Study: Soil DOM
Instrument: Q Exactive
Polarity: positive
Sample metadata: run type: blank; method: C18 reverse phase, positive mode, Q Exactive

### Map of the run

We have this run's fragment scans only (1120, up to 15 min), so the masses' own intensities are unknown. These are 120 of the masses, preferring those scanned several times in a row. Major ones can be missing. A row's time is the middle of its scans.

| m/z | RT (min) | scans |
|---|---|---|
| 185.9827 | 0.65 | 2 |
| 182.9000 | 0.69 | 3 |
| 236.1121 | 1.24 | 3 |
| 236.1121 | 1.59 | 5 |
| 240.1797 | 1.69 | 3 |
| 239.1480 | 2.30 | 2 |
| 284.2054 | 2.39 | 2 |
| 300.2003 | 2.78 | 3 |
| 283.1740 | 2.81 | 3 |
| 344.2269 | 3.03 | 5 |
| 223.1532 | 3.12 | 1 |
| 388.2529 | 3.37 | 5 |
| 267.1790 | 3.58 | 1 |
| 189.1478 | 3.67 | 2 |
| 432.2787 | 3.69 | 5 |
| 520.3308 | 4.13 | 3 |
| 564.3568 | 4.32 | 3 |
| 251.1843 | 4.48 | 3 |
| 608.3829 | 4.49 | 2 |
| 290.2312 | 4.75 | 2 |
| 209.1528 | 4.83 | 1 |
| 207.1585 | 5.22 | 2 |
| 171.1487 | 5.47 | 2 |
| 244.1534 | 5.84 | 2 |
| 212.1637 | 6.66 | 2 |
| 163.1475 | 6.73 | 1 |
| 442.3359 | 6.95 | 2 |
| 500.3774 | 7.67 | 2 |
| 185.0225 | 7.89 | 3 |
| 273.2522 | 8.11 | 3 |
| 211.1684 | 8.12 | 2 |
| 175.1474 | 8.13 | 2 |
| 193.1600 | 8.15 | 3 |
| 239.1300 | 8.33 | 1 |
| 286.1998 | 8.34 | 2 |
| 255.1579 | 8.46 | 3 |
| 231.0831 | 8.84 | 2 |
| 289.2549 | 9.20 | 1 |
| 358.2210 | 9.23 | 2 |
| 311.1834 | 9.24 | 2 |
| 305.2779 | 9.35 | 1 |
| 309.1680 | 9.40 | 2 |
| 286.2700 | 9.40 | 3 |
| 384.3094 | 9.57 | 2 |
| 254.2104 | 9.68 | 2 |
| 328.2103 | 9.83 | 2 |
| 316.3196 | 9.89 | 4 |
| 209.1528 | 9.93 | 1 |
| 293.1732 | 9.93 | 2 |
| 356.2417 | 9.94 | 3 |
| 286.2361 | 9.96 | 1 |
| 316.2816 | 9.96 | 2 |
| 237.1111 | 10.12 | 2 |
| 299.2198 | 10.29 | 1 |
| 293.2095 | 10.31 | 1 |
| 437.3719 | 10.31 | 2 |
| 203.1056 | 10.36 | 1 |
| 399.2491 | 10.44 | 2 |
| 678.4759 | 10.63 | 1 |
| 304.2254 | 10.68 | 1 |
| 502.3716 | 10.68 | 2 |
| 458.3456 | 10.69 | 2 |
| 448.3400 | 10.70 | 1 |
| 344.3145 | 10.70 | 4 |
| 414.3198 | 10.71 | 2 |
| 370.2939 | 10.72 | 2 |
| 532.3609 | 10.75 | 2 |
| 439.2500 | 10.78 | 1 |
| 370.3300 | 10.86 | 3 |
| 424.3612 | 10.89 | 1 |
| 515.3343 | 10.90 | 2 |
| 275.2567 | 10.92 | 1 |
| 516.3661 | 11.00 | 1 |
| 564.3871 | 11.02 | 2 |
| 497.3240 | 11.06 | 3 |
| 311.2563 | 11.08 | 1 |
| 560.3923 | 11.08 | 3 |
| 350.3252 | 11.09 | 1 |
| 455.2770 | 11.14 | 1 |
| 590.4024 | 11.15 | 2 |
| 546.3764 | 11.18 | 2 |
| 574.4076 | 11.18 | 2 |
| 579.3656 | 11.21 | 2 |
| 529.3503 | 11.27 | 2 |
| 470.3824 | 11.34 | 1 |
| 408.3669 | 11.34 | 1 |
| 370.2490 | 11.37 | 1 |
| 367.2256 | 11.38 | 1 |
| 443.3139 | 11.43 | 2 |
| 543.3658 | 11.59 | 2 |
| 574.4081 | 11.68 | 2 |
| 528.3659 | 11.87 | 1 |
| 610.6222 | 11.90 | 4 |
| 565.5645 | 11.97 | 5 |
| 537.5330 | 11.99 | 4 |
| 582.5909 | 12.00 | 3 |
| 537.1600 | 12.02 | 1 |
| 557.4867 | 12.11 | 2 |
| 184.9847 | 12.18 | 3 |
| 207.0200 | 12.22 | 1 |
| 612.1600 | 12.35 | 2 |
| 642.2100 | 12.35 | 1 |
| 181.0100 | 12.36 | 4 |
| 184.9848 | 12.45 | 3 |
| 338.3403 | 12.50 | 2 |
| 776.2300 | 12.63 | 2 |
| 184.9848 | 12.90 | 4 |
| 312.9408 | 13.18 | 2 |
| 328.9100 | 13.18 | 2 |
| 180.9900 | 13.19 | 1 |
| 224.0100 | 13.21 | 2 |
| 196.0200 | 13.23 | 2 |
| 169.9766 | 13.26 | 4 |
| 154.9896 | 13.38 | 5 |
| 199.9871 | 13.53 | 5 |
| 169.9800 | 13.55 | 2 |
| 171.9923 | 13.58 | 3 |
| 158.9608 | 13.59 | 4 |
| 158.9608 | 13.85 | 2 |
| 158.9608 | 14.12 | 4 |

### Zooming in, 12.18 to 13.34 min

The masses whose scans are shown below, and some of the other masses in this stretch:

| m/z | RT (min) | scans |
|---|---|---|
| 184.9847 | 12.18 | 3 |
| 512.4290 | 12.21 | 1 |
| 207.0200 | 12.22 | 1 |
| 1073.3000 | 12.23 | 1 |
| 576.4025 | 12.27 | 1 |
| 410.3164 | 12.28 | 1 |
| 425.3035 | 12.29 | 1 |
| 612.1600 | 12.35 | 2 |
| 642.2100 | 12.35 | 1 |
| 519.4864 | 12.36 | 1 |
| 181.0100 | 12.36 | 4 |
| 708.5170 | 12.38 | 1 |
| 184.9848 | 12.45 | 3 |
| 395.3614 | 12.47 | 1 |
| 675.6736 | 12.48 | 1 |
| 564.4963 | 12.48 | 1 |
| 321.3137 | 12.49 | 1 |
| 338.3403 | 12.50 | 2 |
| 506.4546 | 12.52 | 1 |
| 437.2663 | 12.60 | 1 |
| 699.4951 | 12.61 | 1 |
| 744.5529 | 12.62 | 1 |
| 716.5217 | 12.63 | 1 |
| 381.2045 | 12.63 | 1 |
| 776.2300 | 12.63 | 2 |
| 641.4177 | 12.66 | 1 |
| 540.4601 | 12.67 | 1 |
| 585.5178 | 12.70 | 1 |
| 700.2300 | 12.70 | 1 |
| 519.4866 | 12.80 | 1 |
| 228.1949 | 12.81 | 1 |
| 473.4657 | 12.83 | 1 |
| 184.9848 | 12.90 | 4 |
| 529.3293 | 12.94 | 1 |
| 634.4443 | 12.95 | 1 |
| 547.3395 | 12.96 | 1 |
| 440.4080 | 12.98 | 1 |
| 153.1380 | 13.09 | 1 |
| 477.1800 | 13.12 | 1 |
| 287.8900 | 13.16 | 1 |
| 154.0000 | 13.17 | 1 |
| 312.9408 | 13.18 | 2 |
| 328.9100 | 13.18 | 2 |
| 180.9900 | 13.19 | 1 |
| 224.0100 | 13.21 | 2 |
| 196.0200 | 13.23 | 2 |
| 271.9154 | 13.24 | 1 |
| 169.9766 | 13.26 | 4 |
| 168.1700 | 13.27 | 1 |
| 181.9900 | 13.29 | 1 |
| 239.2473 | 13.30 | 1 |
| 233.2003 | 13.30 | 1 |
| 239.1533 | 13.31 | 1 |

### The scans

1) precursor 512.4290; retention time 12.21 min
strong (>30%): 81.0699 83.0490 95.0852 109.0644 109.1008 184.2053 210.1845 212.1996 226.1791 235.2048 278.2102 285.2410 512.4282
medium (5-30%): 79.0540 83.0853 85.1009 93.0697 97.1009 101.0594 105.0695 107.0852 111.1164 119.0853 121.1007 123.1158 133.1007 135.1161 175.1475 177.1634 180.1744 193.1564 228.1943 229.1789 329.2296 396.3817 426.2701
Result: Ion formula probably C30H58NO5+.
Assigned peaks:
  79.0540 C6H7+
  81.0699 C6H9+
  83.0490 C5H7O+
  83.0853 C6H11+
  85.1009 C6H13+
  93.0697 C7H9+
  95.0852 C7H11+
  97.1009 C7H13+
  101.0594 C5H9O2+
  105.0695 C8H9+
  107.0852 C8H11+
  109.0644 C7H9O+
  109.1008 C8H13+
  111.1164 C8H15+
  119.0853 C9H11+
  121.1007 C9H13+
  123.1158 C9H15+
  133.1007 C10H13+
  135.1161 C10H15+
  175.1475 C13H19+
  177.1634 C13H21+
  180.1744 C12H22N+
  184.2053 C12H26N+
  210.1845 C13H24NO+
  212.1996 C13H26NO+
  226.1791 C13H24NO2+
  228.1943 C13H26NO2+
  229.1789 C13H25O3+
  235.2048 C16H27O+
  278.2102 C17H28NO2+
  285.2410 C17H33O3+
  396.3817 C25H50NO2+
  512.4282 C30H58NO5+ precursor

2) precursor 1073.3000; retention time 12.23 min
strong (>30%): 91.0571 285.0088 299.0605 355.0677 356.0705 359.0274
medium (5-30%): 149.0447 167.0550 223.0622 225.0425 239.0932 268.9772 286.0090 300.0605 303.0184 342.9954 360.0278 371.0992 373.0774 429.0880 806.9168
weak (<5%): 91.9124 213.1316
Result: Reads as siloxane background ion.

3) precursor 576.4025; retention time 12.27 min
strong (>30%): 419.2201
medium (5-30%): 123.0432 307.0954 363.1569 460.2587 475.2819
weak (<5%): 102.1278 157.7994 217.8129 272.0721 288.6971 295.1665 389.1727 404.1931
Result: Tentative formulas, best first: C37H54NO4+ 0.82. Assuming C37H54NO4+: assigned ions: 475.2819 C31H39O4+, 419.2201 C27H31O4+, 363.1569 C23H23O4+, 307.0954 C19H15O4+, 123.0432 C7H7O2+.

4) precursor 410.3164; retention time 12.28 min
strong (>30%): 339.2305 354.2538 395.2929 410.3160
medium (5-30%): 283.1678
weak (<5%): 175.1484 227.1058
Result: Precursor loses C4H8 to 354.2538. Tentative formulas, best first: C24H45NO2P+ 0.08.

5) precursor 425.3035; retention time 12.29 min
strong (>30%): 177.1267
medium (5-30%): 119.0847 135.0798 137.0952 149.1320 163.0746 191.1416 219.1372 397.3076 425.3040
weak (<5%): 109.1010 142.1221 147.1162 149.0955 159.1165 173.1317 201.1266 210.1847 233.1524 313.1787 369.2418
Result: Ion formula probably C28H41O3+.
Assigned peaks:
  119.0847 C9H11+
  135.0798 C9H11O+
  137.0952 C9H13O+
  149.1320 C11H17+
  159.1165 C12H15+
  163.0746 C10H11O2+
  177.1267 C12H17O+
  191.1416 C13H19O+
  219.1372 C14H19O2+
  397.3076 C27H41O2+ (CO lost)
  425.3040 C28H41O3+ precursor

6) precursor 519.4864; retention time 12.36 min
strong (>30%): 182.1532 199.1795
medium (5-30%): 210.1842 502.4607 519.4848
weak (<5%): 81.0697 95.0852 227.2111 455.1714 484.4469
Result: Ion formula probably C33H63N2O2+.
Assigned peaks:
  182.1532 C11H20NO+
  199.1795 C11H23N2O+
  210.1842 C13H24NO+
  502.4607 C33H60NO2+ (NH3 lost)
  519.4848 C33H63N2O2+ precursor

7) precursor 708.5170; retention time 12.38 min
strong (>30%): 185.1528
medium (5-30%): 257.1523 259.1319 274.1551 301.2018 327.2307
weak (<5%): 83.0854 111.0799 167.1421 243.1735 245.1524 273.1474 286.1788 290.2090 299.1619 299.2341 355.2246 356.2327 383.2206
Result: Tentative formulas, best first: C44H70NO6+ 0.72. Assuming C44H70NO6+: assigned ions: 327.2307 C22H31O2+, 259.1319 C16H19O3+, 257.1523 C17H21O2+, 185.1528 C11H21O2+.

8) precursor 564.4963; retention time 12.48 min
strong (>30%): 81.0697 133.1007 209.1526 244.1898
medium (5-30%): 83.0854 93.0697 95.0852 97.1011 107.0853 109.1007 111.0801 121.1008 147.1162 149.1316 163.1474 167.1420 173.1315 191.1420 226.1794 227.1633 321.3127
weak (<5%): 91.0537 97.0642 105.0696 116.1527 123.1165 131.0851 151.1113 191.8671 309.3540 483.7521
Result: Ion formula probably C35H66NO4+.
Assigned peaks:
  81.0697 C6H9+
  83.0854 C6H11+
  91.0537 C7H7+
  93.0697 C7H9+
  95.0852 C7H11+
  97.1011 C7H13+
  105.0696 C8H9+
  107.0853 C8H11+
  109.1007 C8H13+
  111.0801 C7H11O+
  121.1008 C9H13+
  123.1165 C9H15+
  133.1007 C10H13+
  147.1162 C11H15+
  149.1316 C11H17+
  151.1113 C10H15O+
  163.1474 C12H19+
  167.1420 C11H19O+
  173.1315 C13H17+
  191.1420 C13H19O+
  209.1526 C13H21O2+
  226.1794 C13H24NO2+
  227.1633 C13H23O3+
  244.1898 C13H26NO3+
  321.3127 C22H41O+

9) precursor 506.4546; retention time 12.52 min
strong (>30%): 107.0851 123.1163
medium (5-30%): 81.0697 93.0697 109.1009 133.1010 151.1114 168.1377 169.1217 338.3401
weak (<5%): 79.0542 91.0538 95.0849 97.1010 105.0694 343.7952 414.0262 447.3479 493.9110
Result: Composition C32H60NO3+; not identified further.
Assigned peaks:
  81.0697 C6H9+
  93.0697 C7H9+
  107.0851 C8H11+
  109.1009 C8H13+
  123.1163 C9H15+
  133.1010 C10H13+
  151.1114 C10H15O+
  168.1377 C10H18NO+
  169.1217 C10H17O2+
  338.3401 C22H44NO+

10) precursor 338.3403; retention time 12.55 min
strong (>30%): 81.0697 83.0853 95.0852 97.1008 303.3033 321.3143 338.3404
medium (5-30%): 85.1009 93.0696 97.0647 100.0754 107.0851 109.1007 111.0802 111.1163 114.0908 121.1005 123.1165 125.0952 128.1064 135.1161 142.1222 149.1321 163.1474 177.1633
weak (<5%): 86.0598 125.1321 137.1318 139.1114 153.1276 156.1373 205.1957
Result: Composition C22H44NO+; not identified further. Likely class: Fatty Acyls. May be an in-source fragment.
Assigned peaks:
  81.0697 C6H9+
  83.0853 C6H11+
  85.1009 C6H13+
  86.0598 C4H8NO+
  93.0696 C7H9+
  95.0852 C7H11+
  97.0647 C6H9O+
  97.1008 C7H13+
  100.0754 C5H10NO+
  107.0851 C8H11+
  109.1007 C8H13+
  111.0802 C7H11O+
  111.1163 C8H15+
  114.0908 C6H12NO+
  121.1005 C9H13+
  123.1165 C9H15+
  125.0952 C8H13O+
  125.1321 C9H17+
  128.1064 C7H14NO+
  135.1161 C10H15+
  137.1318 C10H17+
  139.1114 C9H15O+
  142.1222 C8H16NO+
  149.1321 C11H17+
  153.1276 C10H17O+
  156.1373 C9H18NO+
  163.1474 C12H19+
  177.1633 C13H21+
  303.3033 C22H39+ (H2O + NH3 lost)
  321.3143 C22H41O+ (NH3 lost)
  338.3404 C22H44NO+ precursor

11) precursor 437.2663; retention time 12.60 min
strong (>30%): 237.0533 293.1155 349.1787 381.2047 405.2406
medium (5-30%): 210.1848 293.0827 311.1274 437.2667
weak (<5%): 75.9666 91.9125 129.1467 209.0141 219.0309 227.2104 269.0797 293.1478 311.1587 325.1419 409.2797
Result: Ion formula probably C28H37O4+.
Assigned peaks:
  237.0533 C15H9O3+
  293.1155 C19H17O3+
  311.1274 C19H19O4+
  325.1419 C20H21O4+
  349.1787 C23H25O3+ (C5H12O lost)
  381.2047 C24H29O4+ (C4H8 lost)
  405.2406 C27H33O3+ (CH4O lost)
  437.2667 C28H37O4+ precursor

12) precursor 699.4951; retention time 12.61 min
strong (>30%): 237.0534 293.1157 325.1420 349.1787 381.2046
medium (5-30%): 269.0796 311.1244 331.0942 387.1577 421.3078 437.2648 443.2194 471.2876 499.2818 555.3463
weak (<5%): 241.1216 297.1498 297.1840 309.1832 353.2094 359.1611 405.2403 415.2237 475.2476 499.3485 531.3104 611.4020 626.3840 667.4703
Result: Ion formula probably C46H67O5+.
Assigned peaks:
  237.0534 C15H9O3+
  241.1216 C16H17O2+
  269.0796 C16H13O4+
  293.1157 C19H17O3+
  297.1840 C20H25O2+
  325.1420 C20H21O4+
  331.0942 C21H15O4+
  349.1787 C23H25O3+
  381.2046 C24H29O4+
  387.1577 C25H23O4+
  405.2403 C27H33O3+
  421.3078 C29H41O2+
  443.2194 C29H31O4+
  471.2876 C32H39O3+
  499.2818 C33H39O4+
  555.3463 C37H47O4+

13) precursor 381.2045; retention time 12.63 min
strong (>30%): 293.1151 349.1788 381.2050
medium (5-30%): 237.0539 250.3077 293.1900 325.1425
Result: Composition C24H29O4+; not identified further.
Assigned peaks:
  237.0539 C15H9O3+
  293.1151 C19H17O3+ (C5H12O lost)
  325.1425 C20H21O4+ (C4H8 lost)
  349.1788 C23H25O3+ (CH4O lost)
  381.2050 C24H29O4+ precursor

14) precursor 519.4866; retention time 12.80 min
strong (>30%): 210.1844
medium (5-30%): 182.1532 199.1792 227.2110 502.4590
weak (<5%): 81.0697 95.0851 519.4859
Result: Composition C33H63N2O2+; not identified further.
Assigned peaks:
  182.1532 C11H20NO+
  199.1792 C11H23N2O+
  210.1844 C13H24NO+
  227.2110 C13H27N2O+
  502.4590 C33H60NO2+ (NH3 lost)
  519.4859 C33H63N2O2+ precursor

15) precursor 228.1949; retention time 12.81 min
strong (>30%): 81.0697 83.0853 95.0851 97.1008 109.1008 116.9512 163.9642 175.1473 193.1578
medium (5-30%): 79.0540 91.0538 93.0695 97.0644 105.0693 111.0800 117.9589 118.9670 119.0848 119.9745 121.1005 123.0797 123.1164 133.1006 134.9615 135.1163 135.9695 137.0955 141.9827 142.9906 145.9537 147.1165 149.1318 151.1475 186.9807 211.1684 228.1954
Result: Composition C13H26NO2+; not identified further.
Assigned peaks:
  79.0540 C6H7+
  81.0697 C6H9+
  83.0853 C6H11+
  91.0538 C7H7+
  93.0695 C7H9+
  95.0851 C7H11+
  97.0644 C6H9O+
  97.1008 C7H13+
  105.0693 C8H9+
  109.1008 C8H13+
  111.0800 C7H11O+
  119.0848 C9H11+
  121.1005 C9H13+
  123.0797 C8H11O+
  123.1164 C9H15+
  133.1006 C10H13+
  135.1163 C10H15+
  147.1165 C11H15+
  149.1318 C11H17+
  151.1475 C11H19+ (C2H7NO2 lost)
  175.1473 C13H19+ (2 H2O + NH3 lost)
  193.1578 C13H21O+ (H2O + NH3 lost)
  211.1684 C13H23O2+ (NH3 lost)
  228.1954 C13H26NO2+ precursor

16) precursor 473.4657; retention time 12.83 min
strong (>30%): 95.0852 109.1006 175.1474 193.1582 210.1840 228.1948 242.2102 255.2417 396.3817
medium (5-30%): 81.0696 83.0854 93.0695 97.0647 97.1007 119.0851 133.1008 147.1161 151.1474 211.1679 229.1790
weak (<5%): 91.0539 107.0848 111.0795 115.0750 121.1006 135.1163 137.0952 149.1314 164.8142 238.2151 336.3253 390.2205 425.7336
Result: Ion formula probably C28H61N2O3+.
Assigned peaks:
  81.0696 C6H9+
  83.0854 C6H11+
  93.0695 C7H9+
  95.0852 C7H11+
  97.0647 C6H9O+
  97.1007 C7H13+
  109.1006 C8H13+
  111.0795 C7H11O+
  119.0851 C9H11+
  121.1006 C9H13+
  133.1008 C10H13+
  137.0952 C9H13O+
  147.1161 C11H15+
  149.1314 C11H17+
  151.1474 C11H19+
  175.1474 C13H19+
  193.1582 C13H21O+
  210.1840 C13H24NO+
  211.1679 C13H23O2+
  228.1948 C13H26NO2+
  229.1790 C13H25O3+
  242.2102 C14H28NO2+
  255.2417 C15H31N2O+
  396.3817 C25H50NO2+

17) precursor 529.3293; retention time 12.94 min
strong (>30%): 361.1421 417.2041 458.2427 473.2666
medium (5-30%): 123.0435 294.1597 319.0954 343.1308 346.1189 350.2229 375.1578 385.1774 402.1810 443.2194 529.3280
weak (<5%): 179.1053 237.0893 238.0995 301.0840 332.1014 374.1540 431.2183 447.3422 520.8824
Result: Precursor loses C4H8 to 473.2666. Tentative formulas, best first: C35H45O4+ 0.77. Assuming C35H45O4+: peaks explained: 473.2666 C31H37O4+, 443.2194 C29H31O4+, 417.2041 C27H29O4+, 385.1774 C26H25O3+, 375.1578 C24H23O4+, 361.1421 C23H21O4+, 343.1308 C23H19O3+, 319.0954 C20H15O4+, 123.0435 C7H7O2+.

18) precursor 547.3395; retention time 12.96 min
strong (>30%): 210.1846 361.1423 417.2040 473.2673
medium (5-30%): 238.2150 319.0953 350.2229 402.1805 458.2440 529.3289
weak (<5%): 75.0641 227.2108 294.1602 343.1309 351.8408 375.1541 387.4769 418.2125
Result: Tentative formulas, best first: C27H51N2O7S+ 0.56. Top candidate: [M+H]+ of C27H50N2O7S. Assuming C27H51N2O7S+: assigned product ions: 529.3289 C27H49N2O6S+, 473.2673 C23H41N2O6S+, 417.2040 C19H33N2O6S+, 361.1423 C15H25N2O6S+, 319.0953 C12H19N2O6S+, 238.2150 C15H28NO+, 227.2108 C13H27N2O+, 210.1846 C13H24NO+.

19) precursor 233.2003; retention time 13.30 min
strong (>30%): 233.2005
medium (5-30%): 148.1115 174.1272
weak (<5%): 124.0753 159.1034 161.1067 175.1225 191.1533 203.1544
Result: C15H25N2+; most likely C15H24N2 as [M+H]+. No structure assigned.
Assigned peaks:
  148.1115 C10H14N+ (C5H11N lost)
  161.1067 C10H13N2+ (C5H12 lost)
  174.1272 C12H16N+ (C3H9N lost)
  175.1225 C11H15N2+ (C4H10 lost)
  191.1533 C12H19N2+ (C3H6 lost)
  233.2005 C15H25N2+ precursor

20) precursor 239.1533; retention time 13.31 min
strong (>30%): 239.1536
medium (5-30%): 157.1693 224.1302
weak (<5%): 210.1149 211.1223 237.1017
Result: Composition C16H19N2+; not identified further.
Assigned peaks:
  210.1149 C14H14N2+•
  211.1223 C14H15N2+ (C2H4 lost)
  224.1302 C15H16N2+•
  239.1536 C16H19N2+ precursor

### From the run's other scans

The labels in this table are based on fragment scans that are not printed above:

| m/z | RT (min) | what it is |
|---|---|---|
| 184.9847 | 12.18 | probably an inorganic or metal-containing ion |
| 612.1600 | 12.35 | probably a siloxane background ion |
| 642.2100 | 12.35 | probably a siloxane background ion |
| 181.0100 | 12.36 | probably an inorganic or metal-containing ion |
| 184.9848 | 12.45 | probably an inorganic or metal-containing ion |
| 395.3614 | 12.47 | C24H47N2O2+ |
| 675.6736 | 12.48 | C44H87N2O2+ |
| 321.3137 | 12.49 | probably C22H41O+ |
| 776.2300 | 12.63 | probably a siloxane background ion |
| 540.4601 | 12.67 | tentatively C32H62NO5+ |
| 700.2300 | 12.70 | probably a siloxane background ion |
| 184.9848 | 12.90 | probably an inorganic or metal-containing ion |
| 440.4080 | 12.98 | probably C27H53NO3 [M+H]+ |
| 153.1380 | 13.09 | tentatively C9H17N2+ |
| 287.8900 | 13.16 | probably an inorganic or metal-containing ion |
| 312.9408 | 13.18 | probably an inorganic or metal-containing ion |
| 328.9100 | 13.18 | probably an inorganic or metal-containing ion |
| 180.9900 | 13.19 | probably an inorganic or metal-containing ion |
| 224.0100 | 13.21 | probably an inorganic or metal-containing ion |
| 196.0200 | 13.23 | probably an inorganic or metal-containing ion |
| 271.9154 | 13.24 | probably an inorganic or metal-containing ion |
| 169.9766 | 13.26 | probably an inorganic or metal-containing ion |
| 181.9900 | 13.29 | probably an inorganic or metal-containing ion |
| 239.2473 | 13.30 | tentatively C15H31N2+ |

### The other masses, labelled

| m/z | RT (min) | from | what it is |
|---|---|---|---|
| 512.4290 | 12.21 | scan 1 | tentatively C30H58NO5+ |
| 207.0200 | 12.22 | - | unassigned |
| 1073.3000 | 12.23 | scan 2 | probably a siloxane background ion |
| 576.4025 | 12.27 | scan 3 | unassigned |
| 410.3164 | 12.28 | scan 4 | unassigned |
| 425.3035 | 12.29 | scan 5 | tentatively C28H41O3+ |
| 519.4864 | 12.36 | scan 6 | tentatively C33H63N2O2+ |
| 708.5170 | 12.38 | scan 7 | unassigned |
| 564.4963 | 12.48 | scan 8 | tentatively C35H66NO4+ |
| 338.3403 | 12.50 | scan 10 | C22H44NO+ |
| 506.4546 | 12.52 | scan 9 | C32H60NO3+ |
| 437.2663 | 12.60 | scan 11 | tentatively C28H37O4+ |
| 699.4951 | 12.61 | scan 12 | tentatively C46H67O5+ |
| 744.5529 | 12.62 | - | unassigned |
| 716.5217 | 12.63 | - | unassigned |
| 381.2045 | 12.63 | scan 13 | C24H29O4+ |
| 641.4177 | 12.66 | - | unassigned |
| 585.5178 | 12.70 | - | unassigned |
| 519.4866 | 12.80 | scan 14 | C33H63N2O2+ |
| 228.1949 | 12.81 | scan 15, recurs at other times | C13H26NO2+ (perhaps background, or a peak's tail) |
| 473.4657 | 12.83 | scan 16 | tentatively C28H61N2O3+ |
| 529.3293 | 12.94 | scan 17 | unassigned |
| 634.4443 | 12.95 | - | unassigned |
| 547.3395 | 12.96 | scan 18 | unassigned |
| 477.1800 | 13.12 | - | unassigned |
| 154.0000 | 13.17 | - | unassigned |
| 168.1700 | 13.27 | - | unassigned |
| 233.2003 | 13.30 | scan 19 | probably C15H24N2 [M+H]+ |
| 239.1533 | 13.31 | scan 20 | C16H19N2+ |